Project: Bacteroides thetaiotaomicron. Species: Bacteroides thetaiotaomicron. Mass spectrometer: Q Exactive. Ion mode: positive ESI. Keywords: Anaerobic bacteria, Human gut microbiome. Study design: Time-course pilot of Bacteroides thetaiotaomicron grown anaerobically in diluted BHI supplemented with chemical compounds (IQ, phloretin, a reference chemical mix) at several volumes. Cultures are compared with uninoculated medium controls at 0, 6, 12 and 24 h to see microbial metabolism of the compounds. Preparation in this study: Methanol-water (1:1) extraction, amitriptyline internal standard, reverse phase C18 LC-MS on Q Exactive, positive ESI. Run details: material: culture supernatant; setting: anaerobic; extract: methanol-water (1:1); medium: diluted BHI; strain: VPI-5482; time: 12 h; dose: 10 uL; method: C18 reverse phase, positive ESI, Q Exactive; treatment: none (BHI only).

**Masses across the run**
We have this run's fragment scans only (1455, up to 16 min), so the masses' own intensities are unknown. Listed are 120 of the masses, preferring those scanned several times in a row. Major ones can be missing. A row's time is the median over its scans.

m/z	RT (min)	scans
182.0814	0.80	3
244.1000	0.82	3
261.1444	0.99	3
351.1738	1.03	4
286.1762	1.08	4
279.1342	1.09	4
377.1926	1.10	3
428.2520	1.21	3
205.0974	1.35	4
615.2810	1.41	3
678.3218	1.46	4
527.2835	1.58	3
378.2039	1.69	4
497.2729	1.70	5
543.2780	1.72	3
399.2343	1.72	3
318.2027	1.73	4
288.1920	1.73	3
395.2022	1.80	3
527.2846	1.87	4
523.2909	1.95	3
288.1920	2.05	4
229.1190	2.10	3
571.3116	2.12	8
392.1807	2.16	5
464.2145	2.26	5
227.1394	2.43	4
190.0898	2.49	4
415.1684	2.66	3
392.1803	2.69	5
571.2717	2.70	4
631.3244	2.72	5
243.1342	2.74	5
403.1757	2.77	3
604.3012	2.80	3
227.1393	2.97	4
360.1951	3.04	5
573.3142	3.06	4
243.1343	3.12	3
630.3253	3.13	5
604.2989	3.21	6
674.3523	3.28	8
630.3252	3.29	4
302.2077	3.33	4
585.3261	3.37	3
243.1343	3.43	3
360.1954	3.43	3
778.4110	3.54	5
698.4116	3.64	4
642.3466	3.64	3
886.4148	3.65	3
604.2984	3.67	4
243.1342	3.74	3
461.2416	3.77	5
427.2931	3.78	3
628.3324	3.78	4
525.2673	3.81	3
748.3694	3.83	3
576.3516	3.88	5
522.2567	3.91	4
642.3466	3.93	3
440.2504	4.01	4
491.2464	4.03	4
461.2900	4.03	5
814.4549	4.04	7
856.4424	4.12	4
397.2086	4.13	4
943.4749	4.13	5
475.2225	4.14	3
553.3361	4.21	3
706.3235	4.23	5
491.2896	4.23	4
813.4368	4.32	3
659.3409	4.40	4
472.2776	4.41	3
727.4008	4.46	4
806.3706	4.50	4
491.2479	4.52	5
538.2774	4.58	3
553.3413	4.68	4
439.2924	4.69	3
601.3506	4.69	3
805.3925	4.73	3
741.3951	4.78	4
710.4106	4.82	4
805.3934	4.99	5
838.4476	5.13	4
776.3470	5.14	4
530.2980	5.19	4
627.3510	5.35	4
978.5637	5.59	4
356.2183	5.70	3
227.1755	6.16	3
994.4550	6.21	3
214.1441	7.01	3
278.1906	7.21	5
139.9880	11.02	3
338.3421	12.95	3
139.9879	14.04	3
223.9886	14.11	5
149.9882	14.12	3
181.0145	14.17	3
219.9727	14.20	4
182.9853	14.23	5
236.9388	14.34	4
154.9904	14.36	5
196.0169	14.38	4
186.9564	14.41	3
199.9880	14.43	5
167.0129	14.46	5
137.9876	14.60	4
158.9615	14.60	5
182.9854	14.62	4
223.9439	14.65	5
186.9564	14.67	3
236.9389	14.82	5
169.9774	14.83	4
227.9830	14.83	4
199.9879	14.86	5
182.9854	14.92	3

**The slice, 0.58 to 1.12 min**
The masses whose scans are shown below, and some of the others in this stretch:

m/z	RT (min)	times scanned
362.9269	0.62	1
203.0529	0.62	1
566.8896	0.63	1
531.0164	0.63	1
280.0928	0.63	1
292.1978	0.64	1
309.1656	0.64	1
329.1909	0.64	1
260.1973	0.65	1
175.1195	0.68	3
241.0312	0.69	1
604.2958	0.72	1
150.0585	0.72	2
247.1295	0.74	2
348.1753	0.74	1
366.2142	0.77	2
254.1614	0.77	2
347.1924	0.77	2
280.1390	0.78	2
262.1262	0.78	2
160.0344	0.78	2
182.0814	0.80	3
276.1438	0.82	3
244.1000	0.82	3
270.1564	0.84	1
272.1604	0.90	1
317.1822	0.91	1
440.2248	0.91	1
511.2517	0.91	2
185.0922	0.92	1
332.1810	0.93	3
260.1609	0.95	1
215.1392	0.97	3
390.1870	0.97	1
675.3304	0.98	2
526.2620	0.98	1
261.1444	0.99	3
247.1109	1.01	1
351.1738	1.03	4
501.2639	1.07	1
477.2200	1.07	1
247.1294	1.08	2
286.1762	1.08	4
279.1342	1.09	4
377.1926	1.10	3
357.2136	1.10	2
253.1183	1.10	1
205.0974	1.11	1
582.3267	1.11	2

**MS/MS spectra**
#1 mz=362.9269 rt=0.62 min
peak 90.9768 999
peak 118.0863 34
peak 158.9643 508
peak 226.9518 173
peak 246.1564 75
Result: Reads as salt cluster ion.

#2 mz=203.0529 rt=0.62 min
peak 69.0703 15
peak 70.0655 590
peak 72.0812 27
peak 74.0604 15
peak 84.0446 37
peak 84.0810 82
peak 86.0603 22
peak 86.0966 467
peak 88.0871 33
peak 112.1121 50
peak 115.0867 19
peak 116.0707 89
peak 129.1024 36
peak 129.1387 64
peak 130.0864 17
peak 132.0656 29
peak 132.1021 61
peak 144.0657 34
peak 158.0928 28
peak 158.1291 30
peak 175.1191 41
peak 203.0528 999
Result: By mass alone: 84.0446 C4H6NO+. No confident formula. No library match.

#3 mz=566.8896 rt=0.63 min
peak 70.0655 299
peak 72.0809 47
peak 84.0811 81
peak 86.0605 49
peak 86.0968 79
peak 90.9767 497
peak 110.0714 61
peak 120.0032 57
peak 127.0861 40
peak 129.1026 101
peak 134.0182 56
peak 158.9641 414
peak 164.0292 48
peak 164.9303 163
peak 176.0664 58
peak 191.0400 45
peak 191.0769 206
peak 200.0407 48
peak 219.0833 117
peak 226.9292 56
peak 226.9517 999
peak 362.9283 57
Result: Reads as salt cluster ion. A better scan would help confirm this.

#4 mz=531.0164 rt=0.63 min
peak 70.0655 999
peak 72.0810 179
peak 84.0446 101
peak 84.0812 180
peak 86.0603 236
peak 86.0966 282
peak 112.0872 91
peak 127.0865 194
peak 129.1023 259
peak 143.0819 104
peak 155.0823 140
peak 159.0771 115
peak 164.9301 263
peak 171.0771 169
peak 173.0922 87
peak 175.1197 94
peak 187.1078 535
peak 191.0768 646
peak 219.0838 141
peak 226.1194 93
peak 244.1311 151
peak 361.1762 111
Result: By mass alone: 173.0922 C7H13N2O3+, 171.0771 C7H11N2O3+, 159.0771 C6H11N2O3+, 155.0823 C7H11N2O2+, 143.0819 C6H11N2O2+, 129.1023 C6H13N2O+, 127.0865 C6H11N2O+, 112.0872 C5H10N3+, 86.0966 C5H12N+, 86.0603 C4H8NO+, 84.0812 C5H10N+, 84.0446 C4H6NO+, 72.0810 C4H10N+, 70.0655 C4H8N+. No confident formula. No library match.

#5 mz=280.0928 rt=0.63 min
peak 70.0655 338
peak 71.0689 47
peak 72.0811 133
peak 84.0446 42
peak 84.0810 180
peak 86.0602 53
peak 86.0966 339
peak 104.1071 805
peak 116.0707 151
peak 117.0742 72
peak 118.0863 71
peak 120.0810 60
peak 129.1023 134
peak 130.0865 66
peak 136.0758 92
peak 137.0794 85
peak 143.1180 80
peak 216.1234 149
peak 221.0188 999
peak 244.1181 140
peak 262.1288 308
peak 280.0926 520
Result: [M+Na]+ of C8H20NO6P; best candidate, uncertain: Glycero-3-phosphocholine, C[N+](C)(C)CCOP(=O)([O-])OCC(O)CO. Class: Glycerophospholipids.
Peak assignments: m/z 70.0655 C4H8N+ | m/z 72.0811 C4H10N+ | m/z 84.0446 C4H6NO+ | m/z 84.0810 C5H10N+ | m/z 86.0602 C4H8NO+ | m/z 86.0966 C5H12N+ | m/z 104.1071 C5H14NO+ | m/z 116.0707 C5H10NO2+ | m/z 118.0863 C5H12NO2+ | m/z 120.0810 C8H10N+ | m/z 130.0865 C6H12NO2+ | m/z 136.0758 C8H10NO+ | m/z 221.0188 C5H11NaO6P+ loss of C3H9N | m/z 280.0926 C8H20NNaO6P+ precursor
Candidates for C8H20NO6P [M+Na]+, with the chance of each: Glycero-3-phosphocholine, C[N+](C)(C)CCOP(=O)([O-])OCC(O)CO, p=68% | beta-glycerylphosphocholine, C[N+](C)(C)CCOP(=O)([O-])OC(CO)CO, p=8% | none of these, p=24%

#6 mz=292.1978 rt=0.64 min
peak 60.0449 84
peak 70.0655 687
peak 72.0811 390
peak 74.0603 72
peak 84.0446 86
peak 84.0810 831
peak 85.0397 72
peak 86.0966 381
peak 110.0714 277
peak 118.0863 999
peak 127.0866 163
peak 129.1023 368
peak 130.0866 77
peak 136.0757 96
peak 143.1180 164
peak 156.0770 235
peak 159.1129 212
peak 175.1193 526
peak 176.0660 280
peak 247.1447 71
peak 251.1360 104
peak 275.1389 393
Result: By mass alone: 159.1129 C7H15N2O2+, 156.0770 C6H10N3O2+, 143.1180 C7H15N2O+, 129.1023 C6H13N2O+, 127.0866 C6H11N2O+, 118.0863 C5H12NO2+, 110.0714 C5H8N3+, 86.0966 C5H12N+, 85.0397 C3H5N2O+, 84.0810 C5H10N+, 84.0446 C4H6NO+, 74.0603 C3H8NO+, 72.0811 C4H10N+, 70.0655 C4H8N+, 60.0449 C2H6NO+. Formula candidates: C11H26N5O4+, score 0.12. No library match.

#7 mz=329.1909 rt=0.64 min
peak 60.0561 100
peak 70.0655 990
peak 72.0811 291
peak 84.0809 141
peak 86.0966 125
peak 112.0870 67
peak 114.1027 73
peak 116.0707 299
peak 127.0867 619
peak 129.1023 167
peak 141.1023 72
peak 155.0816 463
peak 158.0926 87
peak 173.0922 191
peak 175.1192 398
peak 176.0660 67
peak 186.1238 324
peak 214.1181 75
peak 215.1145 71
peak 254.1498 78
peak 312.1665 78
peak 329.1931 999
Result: By mass alone: 173.0922 C7H13N2O3+, 158.0926 C6H12N3O2+, 155.0816 C7H11N2O2+, 141.1023 C7H13N2O+, 129.1023 C6H13N2O+, 127.0867 C6H11N2O+, 116.0707 C5H10NO2+, 114.1027 C5H12N3+, 112.0870 C5H10N3+, 86.0966 C5H12N+, 84.0809 C5H10N+, 72.0811 C4H10N+, 70.0655 C4H8N+. Formula candidates: C16H29N2O3S+, score 0.12. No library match.

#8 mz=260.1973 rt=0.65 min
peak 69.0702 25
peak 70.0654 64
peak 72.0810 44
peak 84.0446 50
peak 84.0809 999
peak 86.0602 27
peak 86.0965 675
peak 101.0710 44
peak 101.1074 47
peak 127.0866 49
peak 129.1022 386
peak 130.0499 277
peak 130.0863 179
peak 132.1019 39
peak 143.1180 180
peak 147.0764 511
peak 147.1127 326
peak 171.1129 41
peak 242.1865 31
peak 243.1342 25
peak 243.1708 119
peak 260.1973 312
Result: C12H26N3O3+; most likely C12H25N3O3 as [M+H]+. No structure assigned. Class: Carboxylic acids and derivatives.
Peak assignments: m/z 70.0654 C4H8N+ | m/z 72.0810 C4H10N+ | m/z 84.0446 C4H6NO+ | m/z 84.0809 C5H10N+ | m/z 86.0965 C5H12N+ | m/z 101.0710 C4H9N2O+ | m/z 101.1074 C5H13N2+ | m/z 127.0866 C6H11N2O+ | m/z 129.1022 C6H13N2O+ | m/z 130.0499 C5H8NO3+ | m/z 130.0863 C6H12NO2+ | m/z 143.1180 C7H15N2O+ | m/z 147.0764 C5H11N2O3+ | m/z 147.1127 C6H15N2O2+ | m/z 171.1129 C8H15N2O2+ loss of C4H11NO | m/z 243.1708 C12H23N2O3+ loss of NH3 | m/z 260.1973 C12H26N3O3+ precursor
Candidates for C12H25N3O3 [M+H]+, with the chance of each: Lysyl-Isoleucine, CCC(C)C(NC(=O)C(N)CCCCN)C(=O)O, p=9% | isoleucyl-lysine, CCC(C)C(N)C(=O)NC(CCCCN)C(=O)O, p=5% | H-Lys-Leu-OH, CC(C)CC(NC(=O)C(N)CCCCN)C(=O)O, p=5% | 6-amino-2-(2-aminohexanoylamino)hexanoic acid, CCCCC(N)C(=O)NC(CCCCN)C(=O)O, p=3% | none of these, p=78%

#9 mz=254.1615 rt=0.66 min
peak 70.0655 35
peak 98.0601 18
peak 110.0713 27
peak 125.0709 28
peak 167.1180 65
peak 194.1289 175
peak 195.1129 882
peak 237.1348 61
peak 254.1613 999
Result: Tentatively Verpacamide A, NC(N)=NCCCC1NC(=O)C2CCCN2C1=O or a related isomer (C11H19N5O2, [M+H]+). Class: Carboxylic acids and derivatives.
Peak assignments: m/z 167.1180 C9H15N2O+ loss of C2H5N3O | m/z 194.1289 C10H16N3O+ loss of CH4N2O | m/z 195.1129 C10H15N2O2+ loss of CH5N3 | m/z 237.1348 C11H17N4O2+ loss of NH3 | m/z 254.1613 C11H20N5O2+ precursor

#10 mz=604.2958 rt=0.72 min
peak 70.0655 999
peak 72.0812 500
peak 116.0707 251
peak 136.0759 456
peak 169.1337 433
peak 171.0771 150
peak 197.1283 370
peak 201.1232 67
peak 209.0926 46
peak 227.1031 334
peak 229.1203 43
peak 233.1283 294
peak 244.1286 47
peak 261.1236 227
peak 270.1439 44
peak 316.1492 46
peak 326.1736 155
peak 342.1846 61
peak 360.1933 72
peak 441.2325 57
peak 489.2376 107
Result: [M+H]+ of C29H41N5O9; probably beta-casochemotide-1, CC(C)C(NC(=O)C1CCCN1C(=O)C(N)Cc1ccc(O)cc1)C(=O)NC(CCC(=O)O)C(=O)N1CCCC1C(=O)O or a near isomer. Class: Polypeptides.
Peak assignments: m/z 70.0655 C4H8N+ | m/z 72.0812 C4H10N+ | m/z 116.0707 C5H10NO2+ | m/z 136.0759 C8H10NO+ | m/z 169.1337 C9H17N2O+ | m/z 171.0771 C7H11N2O3+ | m/z 197.1283 C10H17N2O2+ | m/z 201.1232 C9H17N2O3+ | m/z 209.0926 C10H13N2O3+ | m/z 227.1031 C10H15N2O4+ | m/z 233.1283 C13H17N2O2+ | m/z 244.1286 C10H18N3O4+ | m/z 261.1236 C14H17N2O3+

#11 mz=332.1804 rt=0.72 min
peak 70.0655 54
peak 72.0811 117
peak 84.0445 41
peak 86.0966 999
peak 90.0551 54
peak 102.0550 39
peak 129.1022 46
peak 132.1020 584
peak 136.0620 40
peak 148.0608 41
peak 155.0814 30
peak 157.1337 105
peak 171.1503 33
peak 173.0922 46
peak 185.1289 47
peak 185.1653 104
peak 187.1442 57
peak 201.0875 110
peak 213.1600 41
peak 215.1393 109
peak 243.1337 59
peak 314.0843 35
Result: C14H26N3O6+; most likely C14H25N3O6 as [M+H]+. No structure assigned.
Peak assignments: m/z 70.0655 C4H8N+ | m/z 72.0811 C4H10N+ | m/z 84.0445 C4H6NO+ | m/z 86.0966 C5H12N+ | m/z 90.0551 C3H8NO2+ | m/z 129.1022 C6H13N2O+ | m/z 132.1020 C6H14NO2+ | m/z 148.0608 C5H10NO4+ | m/z 157.1337 C8H17N2O+ | m/z 173.0922 C7H13N2O3+ | m/z 185.1289 C9H17N2O2+ | m/z 185.1653 C10H21N2O+ | m/z 187.1442 C9H19N2O2+ | m/z 201.0875 C8H13N2O4+ | m/z 213.1600 C11H21N2O2+ | m/z 215.1393 C10H19N2O3+ | m/z 243.1337 C11H19N2O4+ loss of C3H7NO2
Candidates for C14H25N3O6 [M+H]+, with the chance of each: Glu-Ala-Ile, CCC(C)C(NC(=O)C(C)NC(=O)C(N)CCC(=O)O)C(=O)O, p=6% | Ala-Glu-Ile, CCC(C)C(NC(=O)C(CCC(=O)O)NC(=O)C(C)N)C(=O)O, p=5% | none of these, p=89%

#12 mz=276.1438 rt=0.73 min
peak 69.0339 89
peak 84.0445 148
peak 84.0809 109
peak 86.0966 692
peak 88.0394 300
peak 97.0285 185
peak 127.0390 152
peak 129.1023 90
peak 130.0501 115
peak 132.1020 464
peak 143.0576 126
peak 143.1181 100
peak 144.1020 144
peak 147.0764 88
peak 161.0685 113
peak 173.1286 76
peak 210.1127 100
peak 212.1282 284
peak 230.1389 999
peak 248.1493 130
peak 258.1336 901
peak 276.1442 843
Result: Elutes with scan 9, and the two masses fit one molecule, C11H19N5O2, as [M+H]+ there and [M+Na]+ here. That would make the ion C11H19N5NaO2+.
Peak assignments: m/z 69.0339 C4H5O+ | m/z 84.0445 C4H6NO+ | m/z 84.0809 C5H10N+ | m/z 86.0966 C5H12N+ | m/z 88.0394 C3H6NO2+ | m/z 97.0285 C5H5O2+ | m/z 127.0390 C7H6NNa+• | m/z 129.1023 C6H13N2O+ | m/z 130.0501 C6H7N2Na+• | m/z 132.1020 C6H14NO2+ | m/z 143.0576 C7H8N2Na+ | m/z 143.1181 C7H15N2O+ | m/z 144.1020 C7H14NO2+ | m/z 161.0685 C7H10N2NaO+ | m/z 173.1286 C8H17N2O2+ | m/z 248.1493 C10H19N5NaO+ loss of CO | m/z 258.1336 C11H17N5NaO+ loss of H2O | m/z 276.1442 C11H19N5NaO2+ precursor

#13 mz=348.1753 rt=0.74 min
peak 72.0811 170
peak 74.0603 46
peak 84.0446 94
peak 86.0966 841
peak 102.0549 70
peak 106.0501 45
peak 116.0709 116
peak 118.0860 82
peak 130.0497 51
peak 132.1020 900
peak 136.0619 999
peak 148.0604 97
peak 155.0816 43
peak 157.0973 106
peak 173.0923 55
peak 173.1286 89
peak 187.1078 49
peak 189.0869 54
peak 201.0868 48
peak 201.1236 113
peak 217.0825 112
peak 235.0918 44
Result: C14H26N3O7+; most likely C14H25N3O7 as [M+H]+. No structure assigned. A better scan would help confirm this.
Peak assignments: m/z 72.0811 C4H10N+ | m/z 74.0603 C3H8NO+ | m/z 84.0446 C4H6NO+ | m/z 86.0966 C5H12N+ | m/z 102.0549 C4H8NO2+ | m/z 106.0501 C3H8NO3+ | m/z 116.0709 C5H10NO2+ | m/z 118.0860 C5H12NO2+ | m/z 130.0497 C5H8NO3+ | m/z 132.1020 C6H14NO2+ | m/z 148.0604 C5H10NO4+ | m/z 155.0816 C7H11N2O2+ | m/z 157.0973 C7H13N2O2+ | m/z 173.0923 C7H13N2O3+ | m/z 173.1286 C8H17N2O2+ | m/z 187.1078 C8H15N2O3+ | m/z 189.0869 C7H13N2O4+ | m/z 201.0868 C8H13N2O4+ | m/z 201.1236 C9H17N2O3+ | m/z 217.0825 C8H13N2O5+ | m/z 235.0918 C8H15N2O6+

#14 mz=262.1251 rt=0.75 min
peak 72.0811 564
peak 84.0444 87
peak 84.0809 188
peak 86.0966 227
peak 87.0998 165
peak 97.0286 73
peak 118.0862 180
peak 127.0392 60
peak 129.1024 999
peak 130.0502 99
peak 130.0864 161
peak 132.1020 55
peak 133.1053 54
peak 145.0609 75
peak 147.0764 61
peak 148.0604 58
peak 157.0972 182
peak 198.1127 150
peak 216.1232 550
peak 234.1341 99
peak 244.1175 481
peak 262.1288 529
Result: By mass alone: 132.1020 C6H14NO2+, 118.0862 C5H12NO2+, 86.0966 C5H12N+, 84.0809 C5H10N+, 84.0444 C4H6NO+, 72.0811 C4H10N+. No confident formula. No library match.

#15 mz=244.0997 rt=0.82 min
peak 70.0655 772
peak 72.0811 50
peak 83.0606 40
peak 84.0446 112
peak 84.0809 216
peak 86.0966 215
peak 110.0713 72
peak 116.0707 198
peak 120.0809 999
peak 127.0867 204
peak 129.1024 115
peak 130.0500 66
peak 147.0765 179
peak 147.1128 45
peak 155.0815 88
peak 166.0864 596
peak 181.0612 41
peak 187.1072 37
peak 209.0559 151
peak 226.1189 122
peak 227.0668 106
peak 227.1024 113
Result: By mass alone: 130.0500 C5H8NO3+, 120.0809 C8H10N+, 116.0707 C5H10NO2+, 86.0966 C5H12N+, 84.0809 C5H10N+, 84.0446 C4H6NO+, 72.0811 C4H10N+, 70.0655 C4H8N+. Formula candidates: C11H18NO3S+, score 0.16. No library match.

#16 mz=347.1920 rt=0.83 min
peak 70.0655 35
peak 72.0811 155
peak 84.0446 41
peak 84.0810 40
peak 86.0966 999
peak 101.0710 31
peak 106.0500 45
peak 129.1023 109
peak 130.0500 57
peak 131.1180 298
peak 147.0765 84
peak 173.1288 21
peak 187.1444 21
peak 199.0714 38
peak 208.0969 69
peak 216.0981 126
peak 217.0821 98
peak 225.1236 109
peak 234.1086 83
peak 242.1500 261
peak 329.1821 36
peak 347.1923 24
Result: Tentatively Ile-Gln-Ser, CCC(C)C(N)C(=O)NC(CCC(N)=O)C(=O)NC(CO)C(=O)O or a related isomer (C14H26N4O6, [M+H]+). Class: Polypeptides.
Peak assignments: m/z 72.0811 C4H10N+ | m/z 84.0446 C4H6NO+ | m/z 84.0810 C5H10N+ | m/z 86.0966 C5H12N+ | m/z 106.0500 C3H8NO3+ | m/z 129.1023 C6H13N2O+ | m/z 130.0500 C5H8NO3+ | m/z 131.1180 C6H15N2O+ | m/z 147.0765 C5H11N2O3+ | m/z 208.0969 C11H14NO3+ | m/z 216.0981 C8H14N3O4+ | m/z 217.0821 C8H13N2O5+ | m/z 225.1236 C11H17N2O3+ | m/z 234.1086 C8H16N3O5+ | m/z 242.1500 C11H20N3O3+ | m/z 347.1923 C14H27N4O6+ precursor
Candidates for C14H26N4O6 [M+H]+, with the chance of each: Ile-Gln-Ser, CCC(C)C(N)C(=O)NC(CCC(N)=O)C(=O)NC(CO)C(=O)O, p=20% | Leu-Gln-Ser, CC(C)CC(N)C(=O)NC(CCC(N)=O)C(=O)NC(CO)C(=O)O, p=12% | none of these, p=68%

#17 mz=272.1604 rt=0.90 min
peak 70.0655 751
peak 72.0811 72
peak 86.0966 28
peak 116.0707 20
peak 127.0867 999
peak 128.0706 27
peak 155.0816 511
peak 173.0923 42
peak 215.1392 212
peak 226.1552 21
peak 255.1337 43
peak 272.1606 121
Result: Tentatively Gly-Pro-Val, CC(C)C(NC(=O)C1CCCN1C(=O)CN)C(=O)O or a related isomer (C12H21N3O4, [M+H]+). Class: Polypeptides.
Peak assignments: m/z 70.0655 C4H8N+ | m/z 72.0811 C4H10N+ | m/z 127.0867 C6H11N2O+ | m/z 155.0816 C7H11N2O2+ | m/z 173.0923 C7H13N2O3+ loss of C5H9NO | m/z 215.1392 C10H19N2O3+ loss of C2H3NO | m/z 255.1337 C12H19N2O4+ loss of NH3 | m/z 272.1606 C12H22N3O4+ precursor

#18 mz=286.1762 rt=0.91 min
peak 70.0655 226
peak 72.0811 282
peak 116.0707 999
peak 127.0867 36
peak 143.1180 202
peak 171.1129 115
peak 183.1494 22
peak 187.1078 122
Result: Tentatively Ala-Val-Pro, CC(N)C(=O)NC(C(=O)N1CCCC1C(=O)O)C(C)C or a related isomer (C13H23N3O4, [M+H]+). Class: Carboxylic acids and derivatives.
Peak assignments: m/z 70.0655 C4H8N+ | m/z 72.0811 C4H10N+ | m/z 116.0707 C5H10NO2+ | m/z 143.1180 C7H15N2O+ | m/z 171.1129 C8H15N2O2+ | m/z 187.1078 C8H15N2O3+ loss of C5H9NO

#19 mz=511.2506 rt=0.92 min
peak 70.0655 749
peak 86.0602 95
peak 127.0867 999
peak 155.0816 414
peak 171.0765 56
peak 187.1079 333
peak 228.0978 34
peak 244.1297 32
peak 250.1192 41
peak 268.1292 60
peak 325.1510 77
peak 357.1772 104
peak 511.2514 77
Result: Tentatively CC(NC(=O)C1CCCN1C(=O)CNC(=O)C1CC(O)CN1C(=O)C1CCCN1C(=O)CN)C(=O)O or a related isomer (C22H34N6O8, [M+H]+). Class: Polypeptides.
Peak assignments: m/z 70.0655 C4H8N+ | m/z 86.0602 C4H8NO+ | m/z 127.0867 C6H11N2O+ | m/z 155.0816 C7H11N2O2+ | m/z 171.0765 C7H11N2O3+ | m/z 187.1079 C8H15N2O3+ | m/z 250.1192 C12H16N3O3+ | m/z 268.1292 C12H18N3O4+ | m/z 325.1510 C14H21N4O5+ | m/z 357.1772 C15H25N4O6+ | m/z 511.2514 C22H35N6O8+ precursor

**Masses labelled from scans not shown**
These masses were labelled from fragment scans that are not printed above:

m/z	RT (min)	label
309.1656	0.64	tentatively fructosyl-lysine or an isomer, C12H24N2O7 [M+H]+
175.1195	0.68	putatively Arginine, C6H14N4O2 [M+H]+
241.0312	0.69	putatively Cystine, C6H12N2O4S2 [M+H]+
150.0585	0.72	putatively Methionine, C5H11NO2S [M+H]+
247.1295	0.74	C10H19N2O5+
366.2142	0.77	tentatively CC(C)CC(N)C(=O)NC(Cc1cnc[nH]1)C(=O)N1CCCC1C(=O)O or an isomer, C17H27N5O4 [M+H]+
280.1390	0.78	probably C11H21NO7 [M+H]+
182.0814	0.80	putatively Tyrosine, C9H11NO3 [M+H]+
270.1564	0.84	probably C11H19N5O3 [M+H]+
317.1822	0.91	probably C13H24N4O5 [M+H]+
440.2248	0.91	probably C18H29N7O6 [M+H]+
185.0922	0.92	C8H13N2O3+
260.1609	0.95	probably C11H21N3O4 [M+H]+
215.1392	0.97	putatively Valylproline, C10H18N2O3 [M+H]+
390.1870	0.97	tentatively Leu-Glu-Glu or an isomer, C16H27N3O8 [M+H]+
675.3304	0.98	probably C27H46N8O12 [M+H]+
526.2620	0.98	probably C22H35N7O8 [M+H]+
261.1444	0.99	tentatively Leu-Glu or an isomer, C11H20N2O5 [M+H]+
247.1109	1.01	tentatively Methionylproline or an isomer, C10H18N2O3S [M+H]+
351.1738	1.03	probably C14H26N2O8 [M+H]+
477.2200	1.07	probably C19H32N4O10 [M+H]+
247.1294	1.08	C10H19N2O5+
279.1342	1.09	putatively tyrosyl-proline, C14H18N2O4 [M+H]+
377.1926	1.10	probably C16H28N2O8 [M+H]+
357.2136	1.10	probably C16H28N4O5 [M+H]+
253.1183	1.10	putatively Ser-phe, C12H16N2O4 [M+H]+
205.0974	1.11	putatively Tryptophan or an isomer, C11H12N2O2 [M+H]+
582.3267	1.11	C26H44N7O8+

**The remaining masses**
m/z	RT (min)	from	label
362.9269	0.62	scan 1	probably a salt cluster ion
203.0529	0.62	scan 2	unlabelled
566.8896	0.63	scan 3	probably a salt cluster ion
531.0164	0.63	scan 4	unlabelled
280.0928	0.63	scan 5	tentatively Glycero-3-phosphocholine, C8H20NO6P [M+Na]+
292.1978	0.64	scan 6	unlabelled
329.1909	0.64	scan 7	unlabelled
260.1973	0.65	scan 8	probably C12H25N3O3 [M+H]+
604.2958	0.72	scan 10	likely beta-casochemotide-1 or an isomer, C29H41N5O9 [M+H]+
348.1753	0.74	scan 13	probably C14H25N3O7 [M+H]+
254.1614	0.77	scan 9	tentatively Verpacamide A or an isomer, C11H19N5O2 [M+H]+
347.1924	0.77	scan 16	tentatively Ile-Gln-Ser or an isomer, C14H26N4O6 [M+H]+
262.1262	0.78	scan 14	unlabelled
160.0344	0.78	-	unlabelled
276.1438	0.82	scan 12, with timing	probably [M+Na]+ of the molecule that gives 254.1614 (tentatively Verpacamide A or an isomer)
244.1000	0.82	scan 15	unlabelled
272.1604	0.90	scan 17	tentatively Gly-Pro-Val or an isomer, C12H21N3O4 [M+H]+
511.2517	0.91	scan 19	tentatively CC(NC(=O)C1CCCN1C(=O)CNC(=O)C1CC(O)CN1C(=O)C1CCCN1C(=O)CN)C(=O)O or an isomer, C22H34N6O8 [M+H]+
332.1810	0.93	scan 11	probably C14H25N3O6 [M+H]+
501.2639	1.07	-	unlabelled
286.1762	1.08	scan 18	tentatively Ala-Val-Pro or an isomer, C13H23N3O4 [M+H]+

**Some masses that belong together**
- At 0.77 min, 2 masses probably come from one molecule, tentatively Verpacamide A or an isomer (C11H19N5O2): 254.1614 [M+H]+ and 276.1438 [M+Na]+.